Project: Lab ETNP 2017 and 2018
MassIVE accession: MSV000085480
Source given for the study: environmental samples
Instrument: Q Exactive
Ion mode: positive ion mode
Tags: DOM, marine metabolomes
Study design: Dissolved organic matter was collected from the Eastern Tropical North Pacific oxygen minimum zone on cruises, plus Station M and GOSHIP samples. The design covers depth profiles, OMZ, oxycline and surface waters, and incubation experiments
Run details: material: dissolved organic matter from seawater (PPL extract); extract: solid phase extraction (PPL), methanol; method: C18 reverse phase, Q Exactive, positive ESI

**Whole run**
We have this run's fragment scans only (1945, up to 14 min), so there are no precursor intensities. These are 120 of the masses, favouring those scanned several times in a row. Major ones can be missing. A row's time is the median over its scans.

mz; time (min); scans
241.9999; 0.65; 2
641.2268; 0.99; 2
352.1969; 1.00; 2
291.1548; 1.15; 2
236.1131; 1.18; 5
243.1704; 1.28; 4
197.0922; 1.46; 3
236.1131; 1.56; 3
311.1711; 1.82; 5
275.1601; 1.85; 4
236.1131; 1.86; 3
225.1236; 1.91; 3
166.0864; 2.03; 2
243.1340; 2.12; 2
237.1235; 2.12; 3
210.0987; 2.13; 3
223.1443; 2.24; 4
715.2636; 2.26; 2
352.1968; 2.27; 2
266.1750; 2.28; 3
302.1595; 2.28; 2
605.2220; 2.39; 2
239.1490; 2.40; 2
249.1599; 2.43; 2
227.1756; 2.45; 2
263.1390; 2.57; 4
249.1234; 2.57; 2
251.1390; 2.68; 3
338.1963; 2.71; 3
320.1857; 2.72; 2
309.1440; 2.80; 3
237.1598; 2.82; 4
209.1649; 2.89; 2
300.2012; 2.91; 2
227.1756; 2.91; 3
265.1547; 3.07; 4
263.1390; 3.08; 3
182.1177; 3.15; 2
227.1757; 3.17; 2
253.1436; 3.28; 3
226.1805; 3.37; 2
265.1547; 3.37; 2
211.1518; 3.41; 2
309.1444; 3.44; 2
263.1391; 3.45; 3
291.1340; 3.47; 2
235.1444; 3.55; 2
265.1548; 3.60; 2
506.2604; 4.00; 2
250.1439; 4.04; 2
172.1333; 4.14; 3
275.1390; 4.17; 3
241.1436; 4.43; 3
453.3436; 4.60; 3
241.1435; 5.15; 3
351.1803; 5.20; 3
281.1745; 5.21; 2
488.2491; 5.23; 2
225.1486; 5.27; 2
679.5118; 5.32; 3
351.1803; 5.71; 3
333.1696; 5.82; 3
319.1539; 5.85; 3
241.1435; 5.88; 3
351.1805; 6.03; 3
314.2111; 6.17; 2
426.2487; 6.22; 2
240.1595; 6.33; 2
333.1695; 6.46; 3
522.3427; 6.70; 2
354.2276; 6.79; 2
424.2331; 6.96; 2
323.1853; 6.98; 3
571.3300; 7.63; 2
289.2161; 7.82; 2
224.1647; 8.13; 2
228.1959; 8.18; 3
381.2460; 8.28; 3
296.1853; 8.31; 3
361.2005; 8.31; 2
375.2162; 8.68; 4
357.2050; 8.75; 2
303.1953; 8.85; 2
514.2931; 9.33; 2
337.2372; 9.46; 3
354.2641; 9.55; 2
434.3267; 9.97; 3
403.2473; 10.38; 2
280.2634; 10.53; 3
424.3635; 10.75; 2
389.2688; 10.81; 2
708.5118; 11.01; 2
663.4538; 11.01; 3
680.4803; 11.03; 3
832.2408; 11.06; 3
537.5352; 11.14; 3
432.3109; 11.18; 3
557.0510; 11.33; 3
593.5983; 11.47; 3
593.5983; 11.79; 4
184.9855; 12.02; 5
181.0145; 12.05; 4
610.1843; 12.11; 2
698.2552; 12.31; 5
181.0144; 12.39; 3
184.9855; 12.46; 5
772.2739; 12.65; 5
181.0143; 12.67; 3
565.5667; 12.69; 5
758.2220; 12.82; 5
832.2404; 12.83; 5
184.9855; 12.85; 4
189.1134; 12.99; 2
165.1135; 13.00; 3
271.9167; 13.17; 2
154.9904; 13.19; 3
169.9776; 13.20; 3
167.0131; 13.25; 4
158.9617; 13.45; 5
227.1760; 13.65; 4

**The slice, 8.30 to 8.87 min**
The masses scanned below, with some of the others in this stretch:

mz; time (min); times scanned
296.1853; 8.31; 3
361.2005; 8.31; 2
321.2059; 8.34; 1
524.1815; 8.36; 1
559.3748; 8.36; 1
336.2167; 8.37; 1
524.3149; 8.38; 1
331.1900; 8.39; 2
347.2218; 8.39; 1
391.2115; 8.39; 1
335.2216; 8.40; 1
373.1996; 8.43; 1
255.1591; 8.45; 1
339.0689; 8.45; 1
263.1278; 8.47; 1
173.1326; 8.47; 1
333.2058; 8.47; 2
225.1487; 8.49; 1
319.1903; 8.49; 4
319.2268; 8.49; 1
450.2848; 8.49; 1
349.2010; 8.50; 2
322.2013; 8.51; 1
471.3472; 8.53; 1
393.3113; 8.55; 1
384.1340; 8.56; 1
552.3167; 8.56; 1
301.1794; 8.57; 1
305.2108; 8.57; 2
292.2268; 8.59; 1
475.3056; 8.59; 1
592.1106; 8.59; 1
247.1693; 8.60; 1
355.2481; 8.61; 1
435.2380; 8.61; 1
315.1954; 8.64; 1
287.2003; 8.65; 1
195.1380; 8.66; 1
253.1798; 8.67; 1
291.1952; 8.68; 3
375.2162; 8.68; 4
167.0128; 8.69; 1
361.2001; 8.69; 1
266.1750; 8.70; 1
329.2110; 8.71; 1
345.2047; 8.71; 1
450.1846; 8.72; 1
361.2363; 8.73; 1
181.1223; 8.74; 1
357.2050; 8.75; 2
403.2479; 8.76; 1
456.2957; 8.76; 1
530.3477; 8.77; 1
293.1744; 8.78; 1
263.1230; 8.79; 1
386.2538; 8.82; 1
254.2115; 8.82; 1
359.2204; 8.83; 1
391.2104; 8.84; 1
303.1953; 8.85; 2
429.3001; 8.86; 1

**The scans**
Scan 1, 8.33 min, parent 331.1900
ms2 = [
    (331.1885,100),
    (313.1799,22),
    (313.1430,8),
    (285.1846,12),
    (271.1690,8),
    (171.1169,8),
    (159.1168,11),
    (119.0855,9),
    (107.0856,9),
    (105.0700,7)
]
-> Ion formula C20H27O4+; adduct and structure open. (p = 0.99).
Peaks: m/z 105.0700 C8H9+; m/z 107.0856 C8H11+; m/z 119.0855 C9H11+; m/z 171.1169 C13H15+; m/z 271.1690 C18H23O2+ loss of C2H4O2; m/z 285.1846 C19H25O2+ loss of CH2O2; m/z 313.1799 C20H25O3+ loss of H2O; m/z 331.1885 C20H27O4+ precursor

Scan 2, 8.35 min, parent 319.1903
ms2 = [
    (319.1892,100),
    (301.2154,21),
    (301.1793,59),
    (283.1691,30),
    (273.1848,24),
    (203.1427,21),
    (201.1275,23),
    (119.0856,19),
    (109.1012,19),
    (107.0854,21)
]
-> Ion formula C19H27O4+; adduct and structure open. (p = 0.99).
Peaks: m/z 107.0854 C8H11+; m/z 109.1012 C8H13+; m/z 119.0856 C9H11+; m/z 201.1275 C14H17O+; m/z 203.1427 C14H19O+; m/z 273.1848 C18H25O2+ loss of CH2O2; m/z 283.1691 C19H23O2+ loss of 2 H2O; m/z 301.1793 C19H25O3+ loss of H2O; m/z 319.1892 C19H27O4+ precursor

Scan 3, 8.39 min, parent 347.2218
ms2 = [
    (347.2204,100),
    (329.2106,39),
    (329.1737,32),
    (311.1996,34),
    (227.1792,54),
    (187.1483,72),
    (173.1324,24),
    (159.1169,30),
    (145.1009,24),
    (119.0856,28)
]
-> Ion formula C21H31O4+; adduct and structure open. (p = 0.99).
Peaks: m/z 119.0856 C9H11+; m/z 173.1324 C13H17+; m/z 187.1483 C14H19+; m/z 227.1792 C17H23+; m/z 311.1996 C21H27O2+ loss of 2 H2O; m/z 329.2106 C21H29O3+ loss of H2O; m/z 347.2204 C21H31O4+ precursor

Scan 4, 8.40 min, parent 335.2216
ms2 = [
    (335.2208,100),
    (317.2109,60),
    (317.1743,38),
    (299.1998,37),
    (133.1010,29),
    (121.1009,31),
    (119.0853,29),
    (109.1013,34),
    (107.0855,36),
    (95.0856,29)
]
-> Ion formula C20H31O4+; adduct and structure open. (p = 1.00).
Peaks: m/z 95.0856 C7H11+; m/z 107.0855 C8H11+; m/z 109.1013 C8H13+; m/z 119.0853 C9H11+; m/z 299.1998 C20H27O2+ loss of 2 H2O; m/z 317.2109 C20H29O3+ loss of H2O; m/z 335.2208 C20H31O4+ precursor

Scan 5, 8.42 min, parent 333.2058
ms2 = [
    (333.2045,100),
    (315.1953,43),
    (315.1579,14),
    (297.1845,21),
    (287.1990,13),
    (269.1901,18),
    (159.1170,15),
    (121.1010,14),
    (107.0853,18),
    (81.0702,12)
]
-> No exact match. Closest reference: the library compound, CC1CCC2(CO)C(C(=O)O)=CCCC2C1(C)CCC(CO)CCO ([M+H-2H2O]+ 319.2268), shifted by +13.9793 (+O -H2). That gives C20H29O4+. The formula is firmer than the structure.
Peaks: m/z 81.0702 C6H9+; m/z 107.0853 C8H11+; m/z 269.1901 C19H25O+ loss of CH2O2 + H2O; m/z 297.1845 C20H25O2+ loss of 2 H2O; m/z 315.1953 C20H27O3+ loss of H2O; m/z 333.2045 C20H29O4+ precursor

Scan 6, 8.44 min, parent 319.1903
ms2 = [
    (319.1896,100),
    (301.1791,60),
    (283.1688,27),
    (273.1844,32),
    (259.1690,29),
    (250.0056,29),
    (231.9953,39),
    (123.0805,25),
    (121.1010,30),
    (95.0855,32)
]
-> Ion formula C19H27O4+; adduct and structure open. (p = 0.91).
Peaks: m/z 95.0855 C7H11+; m/z 123.0805 C8H11O+; m/z 259.1690 C17H23O2+ loss of C2H4O2; m/z 273.1844 C18H25O2+ loss of CH2O2; m/z 283.1688 C19H23O2+ loss of 2 H2O; m/z 301.1791 C19H25O3+ loss of H2O; m/z 319.1896 C19H27O4+ precursor

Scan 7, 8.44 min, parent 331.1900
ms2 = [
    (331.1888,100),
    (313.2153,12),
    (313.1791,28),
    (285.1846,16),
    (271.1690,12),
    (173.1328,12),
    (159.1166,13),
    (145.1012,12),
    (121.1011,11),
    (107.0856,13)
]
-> Ion formula C20H27O4+; adduct and structure open. (p = 0.99).
Peaks: m/z 107.0856 C8H11+; m/z 173.1328 C13H17+; m/z 271.1690 C18H23O2+ loss of C2H4O2; m/z 285.1846 C19H25O2+ loss of CH2O2; m/z 313.1791 C20H25O3+ loss of H2O; m/z 331.1888 C20H27O4+ precursor

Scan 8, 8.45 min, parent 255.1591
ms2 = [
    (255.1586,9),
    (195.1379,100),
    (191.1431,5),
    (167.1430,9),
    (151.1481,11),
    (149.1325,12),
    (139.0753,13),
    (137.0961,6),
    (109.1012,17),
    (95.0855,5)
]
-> Ion formula C14H23O4+; adduct and structure open. (p = 0.99).
Peaks: m/z 95.0855 C7H11+; m/z 109.1012 C8H13+; m/z 137.0961 C9H13O+; m/z 139.0753 C8H11O2+; m/z 149.1325 C11H17+; m/z 151.1481 C11H19+; m/z 167.1430 C11H19O+ loss of C3H4O3; m/z 191.1431 C13H19O+ loss of CH2O2 + H2O; m/z 195.1379 C12H19O2+ loss of C2H4O2; m/z 255.1586 C14H23O4+ precursor

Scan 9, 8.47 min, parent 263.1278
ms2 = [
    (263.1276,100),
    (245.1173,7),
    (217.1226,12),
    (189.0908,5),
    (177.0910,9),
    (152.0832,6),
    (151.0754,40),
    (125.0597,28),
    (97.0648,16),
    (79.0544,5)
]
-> Ion formula C15H19O4+; adduct and structure open. (p = 1.00).
Peaks: m/z 79.0544 C6H7+; m/z 97.0648 C6H9O+; m/z 125.0597 C7H9O2+; m/z 151.0754 C9H11O2+; m/z 152.0832 C9H12O2+•; m/z 177.0910 C11H13O2+ loss of C4H6O2; m/z 189.0908 C12H13O2+ loss of C3H6O2; m/z 217.1226 C14H17O2+ loss of CH2O2; m/z 245.1173 C15H17O3+ loss of H2O; m/z 263.1276 C15H19O4+ precursor

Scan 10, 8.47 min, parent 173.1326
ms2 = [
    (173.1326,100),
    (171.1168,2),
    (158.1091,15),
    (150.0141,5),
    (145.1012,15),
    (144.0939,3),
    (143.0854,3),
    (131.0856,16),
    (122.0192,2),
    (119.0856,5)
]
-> Ion formula C13H17+; adduct and structure open. (p = 1.00).
Peaks: m/z 119.0856 C9H11+ loss of C4H6; m/z 131.0856 C10H11+ loss of C3H6; m/z 143.0854 C11H11+ loss of C2H6; m/z 144.0939 C11H12+•; m/z 158.1091 C12H14+•; m/z 173.1326 C13H17+ precursor

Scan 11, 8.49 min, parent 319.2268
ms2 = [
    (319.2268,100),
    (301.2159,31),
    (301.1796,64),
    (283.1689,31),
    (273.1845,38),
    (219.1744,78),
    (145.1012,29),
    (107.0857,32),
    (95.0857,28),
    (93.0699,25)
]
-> Ion formula C20H31O3+; adduct and structure open. (p = 0.99).
Peaks: m/z 93.0699 C7H9+; m/z 95.0857 C7H11+; m/z 107.0857 C8H11+; m/z 219.1744 C15H23O+; m/z 273.1845 C18H25O2+ loss of C2H6O; m/z 301.2159 C20H29O2+ loss of H2O; m/z 319.2268 C20H31O3+ precursor

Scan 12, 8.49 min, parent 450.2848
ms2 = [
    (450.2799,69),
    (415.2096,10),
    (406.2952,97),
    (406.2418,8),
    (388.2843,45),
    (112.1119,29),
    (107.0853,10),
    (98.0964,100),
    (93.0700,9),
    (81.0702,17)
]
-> Precursor loses CO2 to 406.2952. Formula candidates: C25H40NO6+ 0.79. Under C25H40NO6+: assigned product ions: 406.2952 C24H40NO4+, 388.2843 C24H38NO3+, 112.1119 C7H14N+, 107.0853 C8H11+, 98.0964 C6H12N+, 93.0700 C7H9+, 81.0702 C6H9+. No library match.

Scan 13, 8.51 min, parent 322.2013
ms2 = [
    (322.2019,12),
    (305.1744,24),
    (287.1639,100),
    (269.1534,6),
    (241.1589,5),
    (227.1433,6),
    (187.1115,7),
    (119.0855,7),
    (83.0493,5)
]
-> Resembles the [M+NH4]+ spectrum of Psilostachyin B (C=C1C(=O)OC2C1CCC(C)=C1CCC(=O)OC12C, m/z 280.1543); the precursor differs by +C3H6. Likely C18H24O4, observed as [M+NH4]+. The formula is firmer than the structure.
Peaks: m/z 119.0855 C9H11+; m/z 187.1115 C13H15O+; m/z 227.1433 C16H19O+; m/z 241.1589 C17H21O+; m/z 269.1534 C18H21O2+ loss of 2 H2O + NH3; m/z 287.1639 C18H23O3+ loss of H2O + NH3; m/z 305.1744 C18H25O4+ loss of NH3; m/z 322.2019 C18H28NO4+ precursor

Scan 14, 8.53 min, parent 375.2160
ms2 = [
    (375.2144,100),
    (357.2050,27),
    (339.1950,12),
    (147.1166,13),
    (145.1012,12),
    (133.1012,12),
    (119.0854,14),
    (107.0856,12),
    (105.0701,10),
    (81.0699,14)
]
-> Ion formula C22H31O5+; adduct and structure open. (p = 0.96).
Peaks: m/z 81.0699 C6H9+; m/z 105.0701 C8H9+; m/z 107.0856 C8H11+; m/z 119.0854 C9H11+; m/z 147.1166 C11H15+; m/z 339.1950 C22H27O3+ loss of 2 H2O; m/z 357.2050 C22H29O4+ loss of H2O; m/z 375.2144 C22H31O5+ precursor

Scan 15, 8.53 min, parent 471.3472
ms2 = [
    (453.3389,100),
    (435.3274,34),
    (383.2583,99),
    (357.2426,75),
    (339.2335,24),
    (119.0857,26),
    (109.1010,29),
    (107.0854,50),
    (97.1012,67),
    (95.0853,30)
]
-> C30H47O4+; most likely C30H46O4 as [M+H]+. No structure assigned. (p = 0.80).
Peaks: m/z 95.0853 C7H11+; m/z 97.1012 C7H13+; m/z 107.0854 C8H11+; m/z 109.1010 C8H13+; m/z 119.0857 C9H11+; m/z 357.2426 C23H33O3+; m/z 383.2583 C25H35O3+ loss of C5H12O; m/z 435.3274 C30H43O2+ loss of 2 H2O

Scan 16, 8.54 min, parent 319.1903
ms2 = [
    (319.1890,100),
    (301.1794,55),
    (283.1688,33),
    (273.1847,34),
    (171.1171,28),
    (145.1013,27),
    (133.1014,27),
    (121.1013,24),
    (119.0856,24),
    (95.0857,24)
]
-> Ion formula C19H27O4+; adduct and structure open. (p = 1.00).
Peaks: m/z 95.0857 C7H11+; m/z 119.0856 C9H11+; m/z 171.1171 C13H15+; m/z 273.1847 C18H25O2+ loss of CH2O2; m/z 283.1688 C19H23O2+ loss of 2 H2O; m/z 301.1794 C19H25O3+ loss of H2O; m/z 319.1890 C19H27O4+ precursor

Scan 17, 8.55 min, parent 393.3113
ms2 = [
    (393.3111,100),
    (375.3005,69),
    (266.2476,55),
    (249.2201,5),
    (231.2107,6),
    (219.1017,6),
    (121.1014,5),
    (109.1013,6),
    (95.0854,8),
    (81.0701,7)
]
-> Ion formula C23H41N2O3+; adduct and structure open. (p = 0.97).
Peaks: m/z 81.0701 C6H9+; m/z 95.0854 C7H11+; m/z 109.1013 C8H13+; m/z 231.2107 C17H27+; m/z 266.2476 C17H32NO+; m/z 375.3005 C23H39N2O2+ loss of H2O; m/z 393.3111 C23H41N2O3+ precursor

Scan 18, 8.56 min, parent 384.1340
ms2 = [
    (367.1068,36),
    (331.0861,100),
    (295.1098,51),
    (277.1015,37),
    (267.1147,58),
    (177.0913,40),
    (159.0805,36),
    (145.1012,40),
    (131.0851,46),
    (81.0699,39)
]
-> Precursor loses NH3 to 367.1068. Fragments with one fitting formula: 131.0851 C10H11+, 81.0699 C6H9+. Formula: undetermined. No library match.

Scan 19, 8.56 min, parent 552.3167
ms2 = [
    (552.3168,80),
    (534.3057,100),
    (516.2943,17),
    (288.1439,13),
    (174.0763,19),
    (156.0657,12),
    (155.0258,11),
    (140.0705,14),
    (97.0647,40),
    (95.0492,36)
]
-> The ion is best explained as C29H46NO9+.
Peaks: m/z 95.0492 C6H7O+; m/z 97.0647 C6H9O+; m/z 140.0705 C7H10NO2+; m/z 156.0657 C7H10NO3+; m/z 174.0763 C7H12NO4+; m/z 288.1439 C13H22NO6+; m/z 516.2943 C29H42NO7+ loss of 2 H2O; m/z 534.3057 C29H44NO8+ loss of H2O; m/z 552.3168 C29H46NO9+ precursor

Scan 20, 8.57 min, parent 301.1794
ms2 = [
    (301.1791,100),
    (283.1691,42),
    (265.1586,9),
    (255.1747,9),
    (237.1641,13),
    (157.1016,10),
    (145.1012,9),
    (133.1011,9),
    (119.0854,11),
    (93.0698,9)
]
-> Ion formula C19H25O3+; adduct and structure open. (p = 1.00).
Peaks: m/z 93.0698 C7H9+; m/z 119.0854 C9H11+; m/z 157.1016 C12H13+; m/z 237.1641 C18H21+ loss of CH2O2 + H2O; m/z 255.1747 C18H23O+ loss of CH2O2; m/z 265.1586 C19H21O+ loss of 2 H2O; m/z 283.1691 C19H23O2+ loss of H2O; m/z 301.1791 C19H25O3+ precursor

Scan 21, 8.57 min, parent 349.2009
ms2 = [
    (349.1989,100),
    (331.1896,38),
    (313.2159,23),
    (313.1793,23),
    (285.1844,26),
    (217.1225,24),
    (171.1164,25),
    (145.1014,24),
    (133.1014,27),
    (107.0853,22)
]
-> Ion formula C20H29O5+; adduct and structure open. (p = 0.99).
Peaks: m/z 107.0853 C8H11+; m/z 171.1164 C13H15+; m/z 217.1225 C14H17O2+; m/z 285.1844 C19H25O2+ loss of CH2O2 + H2O; m/z 313.1793 C20H25O3+ loss of 2 H2O; m/z 331.1896 C20H27O4+ loss of H2O; m/z 349.1989 C20H29O5+ precursor

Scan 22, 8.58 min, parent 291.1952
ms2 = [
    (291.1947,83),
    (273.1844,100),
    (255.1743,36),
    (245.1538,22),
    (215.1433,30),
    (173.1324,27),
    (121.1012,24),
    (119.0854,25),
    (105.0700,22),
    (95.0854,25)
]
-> C18H27O3+; most likely C18H26O3 as [M+H]+. No structure assigned. (p = 0.91).
Peaks: m/z 95.0854 C7H11+; m/z 105.0700 C8H9+; m/z 119.0854 C9H11+; m/z 173.1324 C13H17+; m/z 215.1433 C15H19O+ loss of C3H8O2; m/z 245.1538 C16H21O2+ loss of C2H6O; m/z 255.1743 C18H23O+ loss of 2 H2O; m/z 273.1844 C18H25O2+ loss of H2O; m/z 291.1947 C18H27O3+ precursor

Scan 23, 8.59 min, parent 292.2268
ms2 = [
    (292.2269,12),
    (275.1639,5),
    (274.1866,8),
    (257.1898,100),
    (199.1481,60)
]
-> C18H30NO2+; most likely C18H26O2 as [M+NH4]+. No structure assigned. (p = 0.80).
Peaks: m/z 199.1481 C15H19+; m/z 257.1898 C18H25O+ loss of H2O + NH3; m/z 292.2269 C18H30NO2+ precursor

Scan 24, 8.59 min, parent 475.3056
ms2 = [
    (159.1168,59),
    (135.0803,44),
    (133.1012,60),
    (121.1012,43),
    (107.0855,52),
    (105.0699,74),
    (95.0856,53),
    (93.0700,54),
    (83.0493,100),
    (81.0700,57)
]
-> Ion formula C28H43O6+; adduct and structure open. (p = 1.00).
Peaks: m/z 81.0700 C6H9+; m/z 83.0493 C5H7O+; m/z 93.0700 C7H9+; m/z 95.0856 C7H11+; m/z 105.0699 C8H9+; m/z 107.0855 C8H11+; m/z 135.0803 C9H11O+

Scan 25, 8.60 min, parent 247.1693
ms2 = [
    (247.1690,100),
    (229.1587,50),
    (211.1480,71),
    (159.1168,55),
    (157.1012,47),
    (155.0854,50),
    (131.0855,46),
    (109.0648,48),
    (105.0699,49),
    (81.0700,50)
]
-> Ion formula C16H23O2+; adduct and structure open. (p = 0.99).
Peaks: m/z 81.0700 C6H9+; m/z 105.0699 C8H9+; m/z 109.0648 C7H9O+; m/z 131.0855 C10H11+; m/z 157.1012 C12H13+ loss of C4H10O2; m/z 211.1480 C16H19+ loss of 2 H2O; m/z 229.1587 C16H21O+ loss of H2O; m/z 247.1690 C16H23O2+ precursor

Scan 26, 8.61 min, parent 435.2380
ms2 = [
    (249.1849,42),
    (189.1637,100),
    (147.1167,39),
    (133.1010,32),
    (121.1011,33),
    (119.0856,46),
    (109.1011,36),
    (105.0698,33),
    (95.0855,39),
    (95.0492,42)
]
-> Best ion formula, uncertain: C24H35O7+. (p = 0.81).
Peaks: m/z 95.0492 C6H7O+; m/z 95.0855 C7H11+; m/z 105.0698 C8H9+; m/z 109.1011 C8H13+; m/z 119.0856 C9H11+; m/z 147.1167 C11H15+; m/z 189.1637 C14H21+; m/z 249.1849 C16H25O2+

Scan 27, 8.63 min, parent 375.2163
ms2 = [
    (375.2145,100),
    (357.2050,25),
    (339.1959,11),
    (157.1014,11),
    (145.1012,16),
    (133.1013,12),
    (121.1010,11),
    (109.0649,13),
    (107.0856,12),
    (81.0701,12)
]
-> Ion formula C22H31O5+; adduct and structure open. (p = 0.97).
Peaks: m/z 81.0701 C6H9+; m/z 107.0856 C8H11+; m/z 109.0649 C7H9O+; m/z 157.1014 C12H13+; m/z 339.1959 C22H27O3+ loss of 2 H2O; m/z 357.2050 C22H29O4+ loss of H2O; m/z 375.2145 C22H31O5+ precursor

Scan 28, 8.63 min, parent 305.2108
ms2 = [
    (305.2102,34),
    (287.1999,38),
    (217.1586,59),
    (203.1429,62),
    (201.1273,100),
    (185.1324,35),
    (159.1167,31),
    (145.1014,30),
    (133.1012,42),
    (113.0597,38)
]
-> Ion formula C19H29O3+; adduct and structure open. (p = 1.00).
Peaks: m/z 113.0597 C6H9O2+; m/z 185.1324 C14H17+; m/z 201.1273 C14H17O+; m/z 203.1429 C14H19O+; m/z 217.1586 C15H21O+ loss of C4H8O2; m/z 287.1999 C19H27O2+ loss of H2O; m/z 305.2102 C19H29O3+ precursor

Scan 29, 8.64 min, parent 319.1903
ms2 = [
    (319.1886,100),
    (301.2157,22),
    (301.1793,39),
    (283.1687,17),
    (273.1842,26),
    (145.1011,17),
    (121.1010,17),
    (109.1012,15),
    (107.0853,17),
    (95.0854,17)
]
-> Ion formula C19H27O4+; adduct and structure open. (p = 1.00).
Peaks: m/z 95.0854 C7H11+; m/z 107.0853 C8H11+; m/z 109.1012 C8H13+; m/z 273.1842 C18H25O2+ loss of CH2O2; m/z 283.1687 C19H23O2+ loss of 2 H2O; m/z 301.1793 C19H25O3+ loss of H2O; m/z 319.1886 C19H27O4+ precursor

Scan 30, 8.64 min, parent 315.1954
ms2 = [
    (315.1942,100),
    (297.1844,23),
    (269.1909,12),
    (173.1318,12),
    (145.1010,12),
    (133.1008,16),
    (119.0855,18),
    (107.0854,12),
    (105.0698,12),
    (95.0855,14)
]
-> Ion formula C20H27O3+; adduct and structure open. (p = 1.00).
Peaks: m/z 95.0855 C7H11+; m/z 105.0698 C8H9+; m/z 107.0854 C8H11+; m/z 119.0855 C9H11+; m/z 173.1318 C13H17+; m/z 269.1909 C19H25O+ loss of CH2O2; m/z 297.1844 C20H25O2+ loss of H2O; m/z 315.1942 C20H27O3+ precursor

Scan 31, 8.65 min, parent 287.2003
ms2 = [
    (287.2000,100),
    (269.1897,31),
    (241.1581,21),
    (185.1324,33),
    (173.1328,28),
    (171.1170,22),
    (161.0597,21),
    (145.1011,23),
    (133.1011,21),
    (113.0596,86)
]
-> Ion formula C19H27O2+; adduct and structure open. (p = 0.99).
Peaks: m/z 113.0596 C6H9O2+; m/z 161.0597 C10H9O2+; m/z 171.1170 C13H15+; m/z 173.1328 C13H17+; m/z 185.1324 C14H17+; m/z 241.1581 C17H21O+ loss of C2H6O; m/z 269.1897 C19H25O+ loss of H2O; m/z 287.2000 C19H27O2+ precursor

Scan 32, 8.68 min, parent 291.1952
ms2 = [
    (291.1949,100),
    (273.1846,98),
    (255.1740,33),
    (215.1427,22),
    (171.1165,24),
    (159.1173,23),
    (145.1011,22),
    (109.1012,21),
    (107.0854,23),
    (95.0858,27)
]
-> Level 3: related to the [M+H]+ ion of parthenolide, C=C1C(=O)OC2C1CCC(C)=CCCC1(C)OC21, with +C3H6 (+42.0470 Da). Formula C18H26O3, [M+H]+. The scaffold is a hypothesis.
Peaks: m/z 95.0858 C7H11+; m/z 107.0854 C8H11+; m/z 109.1012 C8H13+; m/z 171.1165 C13H15+; m/z 215.1427 C15H19O+ loss of C3H8O2; m/z 255.1740 C18H23O+ loss of 2 H2O; m/z 273.1846 C18H25O2+ loss of H2O; m/z 291.1949 C18H27O3+ precursor

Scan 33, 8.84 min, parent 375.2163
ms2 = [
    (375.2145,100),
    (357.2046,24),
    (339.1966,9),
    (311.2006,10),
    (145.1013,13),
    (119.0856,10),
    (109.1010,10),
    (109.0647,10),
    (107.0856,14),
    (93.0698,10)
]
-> Level 3: related to the [M+H-H2O]+ ion of Gitoxigenin, CC12CCC(O)CC1CCC1C2CCC2(C)C(C3=CC(=O)OC3)C(O)CC12O, with +O -CH2 (+1.9793 Da). Ion formula C22H31O5+. The formula is firmer than the structure.
Peaks: m/z 93.0698 C7H9+; m/z 107.0856 C8H11+; m/z 109.0647 C7H9O+; m/z 109.1010 C8H13+; m/z 119.0856 C9H11+; m/z 311.2006 C21H27O2+ loss of CH2O2 + H2O; m/z 339.1966 C22H27O3+ loss of 2 H2O; m/z 357.2046 C22H29O4+ loss of H2O; m/z 375.2145 C22H31O5+ precursor

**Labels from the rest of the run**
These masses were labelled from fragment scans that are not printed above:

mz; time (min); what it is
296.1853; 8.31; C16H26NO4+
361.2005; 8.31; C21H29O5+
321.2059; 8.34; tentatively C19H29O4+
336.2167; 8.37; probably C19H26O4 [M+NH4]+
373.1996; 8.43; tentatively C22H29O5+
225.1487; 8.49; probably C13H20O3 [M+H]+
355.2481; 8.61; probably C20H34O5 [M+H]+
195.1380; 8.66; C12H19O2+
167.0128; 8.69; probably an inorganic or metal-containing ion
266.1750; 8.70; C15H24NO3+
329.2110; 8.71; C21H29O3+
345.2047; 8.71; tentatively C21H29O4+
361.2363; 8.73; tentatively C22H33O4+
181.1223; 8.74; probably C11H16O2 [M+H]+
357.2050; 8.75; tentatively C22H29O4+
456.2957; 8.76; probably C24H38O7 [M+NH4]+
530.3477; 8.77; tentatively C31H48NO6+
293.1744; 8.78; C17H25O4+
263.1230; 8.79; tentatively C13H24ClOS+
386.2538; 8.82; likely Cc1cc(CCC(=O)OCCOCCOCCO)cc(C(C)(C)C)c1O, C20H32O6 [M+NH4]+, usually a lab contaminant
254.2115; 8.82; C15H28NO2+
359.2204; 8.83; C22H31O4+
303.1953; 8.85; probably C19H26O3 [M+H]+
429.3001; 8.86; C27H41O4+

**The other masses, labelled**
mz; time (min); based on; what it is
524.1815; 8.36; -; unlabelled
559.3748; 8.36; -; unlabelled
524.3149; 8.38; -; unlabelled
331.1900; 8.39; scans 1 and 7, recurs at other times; C20H27O4+ (perhaps background, or a peak's tail)
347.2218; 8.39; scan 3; C21H31O4+
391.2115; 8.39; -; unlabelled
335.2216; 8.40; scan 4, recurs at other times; C20H31O4+ (perhaps background, or a peak's tail)
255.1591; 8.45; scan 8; C14H23O4+
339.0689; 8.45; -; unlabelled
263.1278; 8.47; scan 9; C15H19O4+
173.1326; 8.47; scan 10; C13H17+
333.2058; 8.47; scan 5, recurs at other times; C20H29O4+ (perhaps background, or a peak's tail)
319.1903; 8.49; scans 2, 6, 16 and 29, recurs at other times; C19H27O4+ (perhaps background, or a peak's tail)
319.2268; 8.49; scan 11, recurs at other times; C20H31O3+ (perhaps background, or a peak's tail)
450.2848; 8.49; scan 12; unlabelled
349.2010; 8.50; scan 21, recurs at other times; C20H29O5+ (perhaps background, or a peak's tail)
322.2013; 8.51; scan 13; probably C18H24O4 [M+NH4]+
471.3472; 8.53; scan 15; probably C30H46O4 [M+H]+
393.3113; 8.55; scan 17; C23H41N2O3+
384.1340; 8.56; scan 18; unlabelled
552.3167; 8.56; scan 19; C29H46NO9+
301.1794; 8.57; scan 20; C19H25O3+
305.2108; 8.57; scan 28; C19H29O3+
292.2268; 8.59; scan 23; probably C18H26O2 [M+NH4]+
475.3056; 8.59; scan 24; C28H43O6+
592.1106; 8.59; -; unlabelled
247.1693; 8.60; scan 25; C16H23O2+
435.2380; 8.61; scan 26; tentatively C24H35O7+
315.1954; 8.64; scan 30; C20H27O3+
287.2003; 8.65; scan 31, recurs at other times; C19H27O2+ (perhaps background, or a peak's tail)
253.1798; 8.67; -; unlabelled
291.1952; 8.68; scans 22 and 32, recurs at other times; probably C18H26O3 [M+H]+ (perhaps background, or a peak's tail)
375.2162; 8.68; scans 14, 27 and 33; C22H31O5+
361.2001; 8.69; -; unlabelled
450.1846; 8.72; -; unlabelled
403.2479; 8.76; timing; probably [M+H-2H2O]+ of the molecule that gives 456.2957 (C24H38O7)
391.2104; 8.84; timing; probably [M+Na]+ of the molecule that gives 386.2538 (likely Cc1cc(CCC(=O)OCCOCCOCCO)cc(C(C)(C)C)c1O), usually a lab contaminant

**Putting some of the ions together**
- At 8.76 min, 2 masses probably come from one molecule, C24H38O7: 456.2957 [M+NH4]+ and 403.2479 [M+H-2H2O]+.
- At 8.82 min, 2 masses probably come from one molecule, likely Cc1cc(CCC(=O)OCCOCCOCCO)cc(C(C)(C)C)c1O (C20H32O6), usually a lab contaminant: 386.2538 [M+NH4]+ and 391.2104 [M+Na]+.